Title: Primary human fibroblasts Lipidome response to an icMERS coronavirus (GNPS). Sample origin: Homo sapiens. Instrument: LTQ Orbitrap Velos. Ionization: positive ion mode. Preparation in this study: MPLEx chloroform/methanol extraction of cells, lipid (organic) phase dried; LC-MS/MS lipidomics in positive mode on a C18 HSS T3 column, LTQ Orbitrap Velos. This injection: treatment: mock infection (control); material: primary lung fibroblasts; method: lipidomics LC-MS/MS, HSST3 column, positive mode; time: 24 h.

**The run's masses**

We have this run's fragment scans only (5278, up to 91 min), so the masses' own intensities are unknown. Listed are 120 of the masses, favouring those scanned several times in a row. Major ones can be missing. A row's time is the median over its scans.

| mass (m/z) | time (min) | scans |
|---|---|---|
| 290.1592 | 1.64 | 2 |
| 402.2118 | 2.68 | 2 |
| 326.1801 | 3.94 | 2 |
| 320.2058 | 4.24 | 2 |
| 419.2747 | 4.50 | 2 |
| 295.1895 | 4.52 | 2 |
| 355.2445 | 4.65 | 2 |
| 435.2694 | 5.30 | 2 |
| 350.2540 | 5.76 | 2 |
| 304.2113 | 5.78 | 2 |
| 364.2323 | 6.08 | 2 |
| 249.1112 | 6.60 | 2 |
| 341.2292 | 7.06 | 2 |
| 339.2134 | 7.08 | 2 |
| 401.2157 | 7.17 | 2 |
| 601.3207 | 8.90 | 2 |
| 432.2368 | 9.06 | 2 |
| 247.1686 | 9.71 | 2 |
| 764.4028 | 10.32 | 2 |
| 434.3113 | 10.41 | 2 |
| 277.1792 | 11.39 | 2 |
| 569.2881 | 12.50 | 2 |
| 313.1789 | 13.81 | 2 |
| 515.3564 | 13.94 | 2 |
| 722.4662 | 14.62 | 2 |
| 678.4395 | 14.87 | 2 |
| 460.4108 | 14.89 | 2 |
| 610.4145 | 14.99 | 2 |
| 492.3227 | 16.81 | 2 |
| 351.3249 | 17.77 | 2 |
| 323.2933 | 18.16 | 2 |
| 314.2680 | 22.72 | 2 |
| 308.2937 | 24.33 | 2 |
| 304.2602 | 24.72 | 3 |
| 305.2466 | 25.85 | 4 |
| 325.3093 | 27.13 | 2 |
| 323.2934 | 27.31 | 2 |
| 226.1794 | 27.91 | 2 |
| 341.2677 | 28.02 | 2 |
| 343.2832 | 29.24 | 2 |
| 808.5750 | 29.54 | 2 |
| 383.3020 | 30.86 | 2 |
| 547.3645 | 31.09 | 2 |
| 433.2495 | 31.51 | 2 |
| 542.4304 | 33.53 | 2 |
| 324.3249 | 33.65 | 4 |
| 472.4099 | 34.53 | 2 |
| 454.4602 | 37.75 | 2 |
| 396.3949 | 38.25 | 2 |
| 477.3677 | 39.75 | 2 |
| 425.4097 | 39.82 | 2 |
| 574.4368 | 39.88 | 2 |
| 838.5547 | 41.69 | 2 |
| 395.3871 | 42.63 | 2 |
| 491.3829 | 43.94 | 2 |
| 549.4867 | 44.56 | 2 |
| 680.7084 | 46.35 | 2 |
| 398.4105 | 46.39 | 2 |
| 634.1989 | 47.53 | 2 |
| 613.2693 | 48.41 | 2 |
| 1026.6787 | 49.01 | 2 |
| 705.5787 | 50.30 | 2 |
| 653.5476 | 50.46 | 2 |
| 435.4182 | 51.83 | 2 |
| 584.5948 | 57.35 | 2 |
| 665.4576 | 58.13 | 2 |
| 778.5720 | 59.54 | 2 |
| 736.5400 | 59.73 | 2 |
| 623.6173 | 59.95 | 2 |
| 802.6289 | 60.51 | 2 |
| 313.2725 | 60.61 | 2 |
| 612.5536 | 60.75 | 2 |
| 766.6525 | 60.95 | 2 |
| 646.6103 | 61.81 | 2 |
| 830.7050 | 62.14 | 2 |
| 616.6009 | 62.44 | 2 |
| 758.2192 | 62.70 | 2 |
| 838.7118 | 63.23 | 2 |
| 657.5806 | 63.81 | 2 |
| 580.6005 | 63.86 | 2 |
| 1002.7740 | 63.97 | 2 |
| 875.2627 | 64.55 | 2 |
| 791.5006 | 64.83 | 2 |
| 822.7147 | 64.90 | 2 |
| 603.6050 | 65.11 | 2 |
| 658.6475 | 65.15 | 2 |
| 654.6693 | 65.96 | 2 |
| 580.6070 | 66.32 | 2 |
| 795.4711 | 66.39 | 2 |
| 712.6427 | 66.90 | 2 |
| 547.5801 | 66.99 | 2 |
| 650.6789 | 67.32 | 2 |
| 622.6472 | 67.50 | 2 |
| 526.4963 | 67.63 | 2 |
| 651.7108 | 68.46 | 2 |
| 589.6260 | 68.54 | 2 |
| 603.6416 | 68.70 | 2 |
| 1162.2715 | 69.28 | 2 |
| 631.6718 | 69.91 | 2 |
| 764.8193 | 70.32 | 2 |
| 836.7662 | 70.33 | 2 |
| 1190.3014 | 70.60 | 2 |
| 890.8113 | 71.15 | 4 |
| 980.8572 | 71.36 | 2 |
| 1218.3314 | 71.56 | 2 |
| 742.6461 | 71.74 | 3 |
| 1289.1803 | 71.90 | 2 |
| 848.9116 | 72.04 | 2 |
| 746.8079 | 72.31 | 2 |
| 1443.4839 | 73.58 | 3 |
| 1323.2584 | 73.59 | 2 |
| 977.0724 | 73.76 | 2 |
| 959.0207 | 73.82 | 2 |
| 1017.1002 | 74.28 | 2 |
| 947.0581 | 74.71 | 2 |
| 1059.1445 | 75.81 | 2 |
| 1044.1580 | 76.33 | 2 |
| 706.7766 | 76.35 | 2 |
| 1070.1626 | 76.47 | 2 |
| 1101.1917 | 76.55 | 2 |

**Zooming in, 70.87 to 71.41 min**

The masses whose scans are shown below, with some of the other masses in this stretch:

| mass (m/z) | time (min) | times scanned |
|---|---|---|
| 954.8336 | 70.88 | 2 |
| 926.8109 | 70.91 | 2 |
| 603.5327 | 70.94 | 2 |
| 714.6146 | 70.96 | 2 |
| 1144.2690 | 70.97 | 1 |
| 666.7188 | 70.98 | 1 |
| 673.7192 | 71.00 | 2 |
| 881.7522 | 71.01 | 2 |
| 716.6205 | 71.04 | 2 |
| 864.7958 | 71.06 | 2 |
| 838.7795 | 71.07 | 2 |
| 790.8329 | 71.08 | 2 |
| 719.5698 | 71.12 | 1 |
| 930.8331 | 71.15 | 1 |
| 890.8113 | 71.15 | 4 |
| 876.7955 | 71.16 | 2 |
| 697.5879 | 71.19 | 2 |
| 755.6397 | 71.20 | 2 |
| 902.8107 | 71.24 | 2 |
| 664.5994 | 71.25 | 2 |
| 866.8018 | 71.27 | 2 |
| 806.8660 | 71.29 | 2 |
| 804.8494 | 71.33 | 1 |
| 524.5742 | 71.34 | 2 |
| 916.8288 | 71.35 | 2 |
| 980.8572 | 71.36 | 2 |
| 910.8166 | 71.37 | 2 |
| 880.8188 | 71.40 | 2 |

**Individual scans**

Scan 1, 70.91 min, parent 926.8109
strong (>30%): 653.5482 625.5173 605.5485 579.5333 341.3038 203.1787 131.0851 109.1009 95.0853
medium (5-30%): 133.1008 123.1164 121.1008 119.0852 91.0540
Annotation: triacylglycerol; TG 56:5; C59H104O6; [M+NH4]+.
Fragment ions:
m/z 91.0540 C7H7+
m/z 95.0853 C7H11+
m/z 109.1009 C8H13+
m/z 119.0852 C9H11+
m/z 121.1008 C9H13+
m/z 123.1164 C9H15+
m/z 131.0851 C10H11+
m/z 133.1008 C10H13+
m/z 203.1787 C15H23+
m/z 341.3038 C21H41O3+
m/z 579.5333 C37H71O4+
m/z 605.5485 C39H73O4+
m/z 625.5173 C41H69O4+
m/z 653.5482 C43H73O4+

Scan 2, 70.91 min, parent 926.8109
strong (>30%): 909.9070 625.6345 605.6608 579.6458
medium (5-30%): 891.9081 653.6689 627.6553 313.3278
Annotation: Best ion formula, uncertain: C59H108NO6+. A better scan would help confirm this.

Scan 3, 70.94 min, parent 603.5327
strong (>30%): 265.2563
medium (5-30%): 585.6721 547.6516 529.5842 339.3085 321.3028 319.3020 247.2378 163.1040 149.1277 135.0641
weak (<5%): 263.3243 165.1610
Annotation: Best ion formula, uncertain: C39H71O4+. Some main peaks are unassigned, so the spectrum may be mixed.

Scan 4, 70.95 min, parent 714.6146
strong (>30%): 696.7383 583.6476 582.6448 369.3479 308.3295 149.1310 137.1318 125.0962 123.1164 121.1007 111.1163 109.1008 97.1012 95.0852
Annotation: Best ion formula, uncertain: C49H80NO2+. Estimated probability 0.60.
Fragment ions:
m/z 95.0852 C7H11+
m/z 97.1012 C7H13+
m/z 109.1008 C8H13+
m/z 111.1163 C8H15+
m/z 121.1007 C9H13+
m/z 123.1164 C9H15+
m/z 125.0962 C8H13O+
m/z 137.1318 C10H17+
m/z 308.3295 C21H42N+

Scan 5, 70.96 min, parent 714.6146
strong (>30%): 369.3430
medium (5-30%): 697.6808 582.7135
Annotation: Best ion formula, uncertain: C49H80NO2+. Some main peaks are unassigned, so the spectrum may be mixed.

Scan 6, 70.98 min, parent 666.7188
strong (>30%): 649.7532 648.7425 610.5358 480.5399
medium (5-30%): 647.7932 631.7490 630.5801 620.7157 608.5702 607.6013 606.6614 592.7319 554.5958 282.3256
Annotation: Likely inorganic or metal-containing ion. Estimated probability 0.65.

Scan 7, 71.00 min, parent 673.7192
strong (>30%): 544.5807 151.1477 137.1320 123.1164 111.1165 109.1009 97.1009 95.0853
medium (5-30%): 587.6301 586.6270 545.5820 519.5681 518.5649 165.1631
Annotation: Fragments with one fitting formula: 165.1631 C12H21+, 151.1477 C11H19+, 137.1320 C10H17+, 123.1164 C9H15+, 111.1165 C8H15+, 109.1009 C8H13+, 97.1009 C7H13+, 95.0853 C7H11+.

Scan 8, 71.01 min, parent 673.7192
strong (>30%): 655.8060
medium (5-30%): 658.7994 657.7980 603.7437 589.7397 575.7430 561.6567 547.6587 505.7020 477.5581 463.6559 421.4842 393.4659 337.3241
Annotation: Likely inorganic or metal-containing ion. Estimated probability 0.65.

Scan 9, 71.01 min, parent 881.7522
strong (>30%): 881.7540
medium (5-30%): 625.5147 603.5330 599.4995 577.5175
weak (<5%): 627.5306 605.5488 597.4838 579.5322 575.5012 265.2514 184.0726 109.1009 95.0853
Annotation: Likely formula C55H102O6 ([M+Na]+, ion C55H102NaO6+). Estimated probability 0.92. Class: Glycerolipids.
Fragment ions:
m/z 95.0853 C7H11+
m/z 109.1009 C8H13+
m/z 265.2514 C18H33O+
m/z 597.4838 C37H66NaO4+
m/z 625.5147 C39H70NaO4+
m/z 881.7540 C55H102NaO6+ (precursor)

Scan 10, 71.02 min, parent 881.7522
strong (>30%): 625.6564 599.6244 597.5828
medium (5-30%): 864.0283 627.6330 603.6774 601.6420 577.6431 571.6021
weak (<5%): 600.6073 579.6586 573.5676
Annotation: The ion is C55H102NaO6+. A better scan would help confirm this.

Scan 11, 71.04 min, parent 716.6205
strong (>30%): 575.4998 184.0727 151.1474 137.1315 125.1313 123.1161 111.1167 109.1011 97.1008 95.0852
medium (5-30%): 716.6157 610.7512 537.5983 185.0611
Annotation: Fragments with one fitting formula: 151.1474 C11H19+, 137.1315 C10H17+, 125.1313 C9H17+, 123.1161 C9H15+, 111.1167 C8H15+, 109.1011 C8H13+, 97.1008 C7H13+, 95.0852 C7H11+.

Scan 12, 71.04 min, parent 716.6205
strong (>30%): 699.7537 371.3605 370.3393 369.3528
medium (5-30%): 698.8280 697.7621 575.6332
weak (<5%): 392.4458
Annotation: Best ion formula, uncertain: C49H80NO2+. What was isolated is the M+2 isotope of that ion.

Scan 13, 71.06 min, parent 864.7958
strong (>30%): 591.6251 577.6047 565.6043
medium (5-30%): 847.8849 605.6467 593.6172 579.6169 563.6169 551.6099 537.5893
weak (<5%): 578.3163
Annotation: Best ion formula, uncertain: C54H106NO6+. A better scan would help confirm this.

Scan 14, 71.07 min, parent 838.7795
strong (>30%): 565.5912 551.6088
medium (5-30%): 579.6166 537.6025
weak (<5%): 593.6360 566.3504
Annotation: Best ion formula, uncertain: C52H104NO6+.
Fragment ions:
m/z 551.6088 C38H79O+
m/z 565.5912 C38H77O2+

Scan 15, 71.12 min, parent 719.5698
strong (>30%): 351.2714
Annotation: Best ion formula, uncertain: C49H76NaO2+. This ion alone may not settle the call.

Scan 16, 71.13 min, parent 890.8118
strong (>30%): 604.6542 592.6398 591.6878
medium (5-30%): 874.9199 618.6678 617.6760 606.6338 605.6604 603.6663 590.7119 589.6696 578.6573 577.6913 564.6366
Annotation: Best ion formula, uncertain: C56H108NO6+.

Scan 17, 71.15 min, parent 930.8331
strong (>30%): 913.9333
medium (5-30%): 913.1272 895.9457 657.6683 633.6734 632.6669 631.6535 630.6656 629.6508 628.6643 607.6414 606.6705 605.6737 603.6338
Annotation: Best ion formula, uncertain: C59H110NO6+. What was isolated is the M+2 isotope of that ion.

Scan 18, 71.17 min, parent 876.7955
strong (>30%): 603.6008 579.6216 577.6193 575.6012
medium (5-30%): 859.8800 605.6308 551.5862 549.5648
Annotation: The ion is C55H106NO6+. A better scan would help confirm this.

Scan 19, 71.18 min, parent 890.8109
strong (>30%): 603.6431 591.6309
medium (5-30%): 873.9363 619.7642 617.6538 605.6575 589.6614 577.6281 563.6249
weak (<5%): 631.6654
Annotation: Best ion formula, uncertain: C56H108NO6+. Estimated probability 0.74.
Fragment ions:
m/z 577.6281 C40H81O+
m/z 589.6614 C42H85+
m/z 603.6431 C42H83O+
m/z 605.6575 C42H85O+

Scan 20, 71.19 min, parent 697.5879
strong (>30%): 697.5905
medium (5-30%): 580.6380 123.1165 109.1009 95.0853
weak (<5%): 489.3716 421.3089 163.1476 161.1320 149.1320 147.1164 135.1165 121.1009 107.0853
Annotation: Fragments with one fitting formula: 163.1476 C12H19+, 161.1320 C12H17+, 149.1320 C11H17+, 147.1164 C11H15+, 135.1165 C10H15+, 123.1165 C9H15+, 121.1009 C9H13+, 109.1009 C8H13+, 107.0853 C8H11+, 95.0853 C7H11+.

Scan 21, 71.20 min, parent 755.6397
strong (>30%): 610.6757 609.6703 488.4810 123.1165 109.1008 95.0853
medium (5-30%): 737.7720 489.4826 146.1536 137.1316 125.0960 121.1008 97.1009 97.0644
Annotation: Fragments with one fitting formula: 146.1536 C8H20NO+, 137.1316 C10H17+, 125.0960 C8H13O+, 123.1165 C9H15+, 121.1008 C9H13+, 109.1008 C8H13+, 97.1009 C7H13+, 95.0853 C7H11+.

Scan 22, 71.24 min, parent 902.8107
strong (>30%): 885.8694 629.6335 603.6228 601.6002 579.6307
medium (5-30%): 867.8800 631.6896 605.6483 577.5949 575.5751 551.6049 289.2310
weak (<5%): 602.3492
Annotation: The ion is C57H108NO6+. A better scan would help confirm this.

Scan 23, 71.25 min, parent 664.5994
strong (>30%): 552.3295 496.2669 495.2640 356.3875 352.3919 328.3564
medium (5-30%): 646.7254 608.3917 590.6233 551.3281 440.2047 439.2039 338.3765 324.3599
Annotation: Best ion formula, uncertain: C45H78NO2+. A better scan would help confirm this.

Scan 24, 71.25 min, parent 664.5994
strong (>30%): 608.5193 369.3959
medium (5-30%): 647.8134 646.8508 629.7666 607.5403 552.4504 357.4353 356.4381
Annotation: Best ion formula, uncertain: C45H78NO2+. A better scan would help confirm this.

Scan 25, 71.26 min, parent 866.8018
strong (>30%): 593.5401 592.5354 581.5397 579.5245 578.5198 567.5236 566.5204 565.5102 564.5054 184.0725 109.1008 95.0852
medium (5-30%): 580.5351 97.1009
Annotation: Fragments with one fitting formula: 109.1008 C8H13+, 97.1009 C7H13+, 95.0852 C7H11+.

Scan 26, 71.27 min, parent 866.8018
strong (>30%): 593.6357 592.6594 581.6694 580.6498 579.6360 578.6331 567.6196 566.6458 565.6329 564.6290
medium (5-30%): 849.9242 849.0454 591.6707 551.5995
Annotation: Best ion formula, uncertain: C54H106NO6+. What was isolated is the M+2 isotope of that ion.

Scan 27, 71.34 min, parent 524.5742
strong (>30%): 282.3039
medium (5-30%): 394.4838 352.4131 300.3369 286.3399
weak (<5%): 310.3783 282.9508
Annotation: The ion is C35H74NO+. A better scan would help confirm this. Some main peaks are unassigned, so the spectrum may be mixed.

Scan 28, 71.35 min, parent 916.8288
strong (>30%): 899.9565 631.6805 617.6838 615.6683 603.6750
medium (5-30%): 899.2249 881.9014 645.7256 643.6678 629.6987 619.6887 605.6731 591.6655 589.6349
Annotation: The ion is C58H110NO6+.

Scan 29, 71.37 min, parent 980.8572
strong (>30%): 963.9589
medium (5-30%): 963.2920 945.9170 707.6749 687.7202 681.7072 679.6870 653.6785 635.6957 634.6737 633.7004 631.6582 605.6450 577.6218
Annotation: Best ion formula, uncertain: C63H114NO6+. Some main peaks are unassigned, so the spectrum may be mixed.

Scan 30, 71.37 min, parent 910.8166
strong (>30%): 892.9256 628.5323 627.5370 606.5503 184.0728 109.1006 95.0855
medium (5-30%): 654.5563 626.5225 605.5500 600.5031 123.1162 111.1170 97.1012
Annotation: Fragments with one fitting formula: 123.1162 C9H15+, 111.1170 C8H15+, 109.1006 C8H13+, 97.1012 C7H13+, 95.0855 C7H11+.

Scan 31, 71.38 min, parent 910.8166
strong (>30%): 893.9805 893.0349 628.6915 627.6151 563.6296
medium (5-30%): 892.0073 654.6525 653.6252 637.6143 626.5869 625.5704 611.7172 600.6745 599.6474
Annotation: Best ion formula, uncertain: C59H108NO5+. A better scan would help confirm this.

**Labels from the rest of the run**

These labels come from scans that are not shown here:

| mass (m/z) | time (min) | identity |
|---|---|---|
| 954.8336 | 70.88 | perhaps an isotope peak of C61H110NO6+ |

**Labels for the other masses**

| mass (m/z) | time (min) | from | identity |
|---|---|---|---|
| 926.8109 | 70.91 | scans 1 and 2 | TG 56:5, C59H104O6 [M+NH4]+ |
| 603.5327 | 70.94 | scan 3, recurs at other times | tentatively C39H71O4+ (the spectrum may be mixed) (perhaps background, or a peak's tail) |
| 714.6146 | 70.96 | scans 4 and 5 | tentatively C49H80NO2+ |
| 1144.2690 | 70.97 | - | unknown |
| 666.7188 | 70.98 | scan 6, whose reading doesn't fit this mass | unknown |
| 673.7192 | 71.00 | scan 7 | unknown |
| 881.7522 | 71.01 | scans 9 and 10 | probably C55H102O6 [M+Na]+ |
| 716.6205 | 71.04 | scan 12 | perhaps an isotope peak of C49H80NO2+ |
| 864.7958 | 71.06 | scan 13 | tentatively C54H106NO6+ |
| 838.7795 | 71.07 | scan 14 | tentatively C52H104NO6+ |
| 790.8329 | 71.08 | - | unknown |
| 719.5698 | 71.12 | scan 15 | tentatively C49H76NaO2+ |
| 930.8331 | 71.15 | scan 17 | perhaps an isotope peak of C59H110NO6+ |
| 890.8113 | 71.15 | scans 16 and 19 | tentatively C56H108NO6+ |
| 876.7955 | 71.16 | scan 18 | probably C55H106NO6+ |
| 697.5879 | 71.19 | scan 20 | unknown |
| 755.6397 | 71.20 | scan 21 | unknown |
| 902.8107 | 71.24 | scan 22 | probably C57H108NO6+ |
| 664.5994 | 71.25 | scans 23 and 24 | tentatively C45H78NO2+ |
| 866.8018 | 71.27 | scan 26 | perhaps an isotope peak of C54H106NO6+ |
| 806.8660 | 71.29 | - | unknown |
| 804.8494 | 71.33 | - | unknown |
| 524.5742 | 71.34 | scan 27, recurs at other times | probably C35H74NO+ (the spectrum may be mixed) (perhaps background, or a peak's tail) |
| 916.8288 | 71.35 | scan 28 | probably C58H110NO6+ |
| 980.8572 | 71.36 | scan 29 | tentatively C63H114NO6+ (the spectrum may be mixed) |
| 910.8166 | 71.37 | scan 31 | tentatively C59H108NO5+ |
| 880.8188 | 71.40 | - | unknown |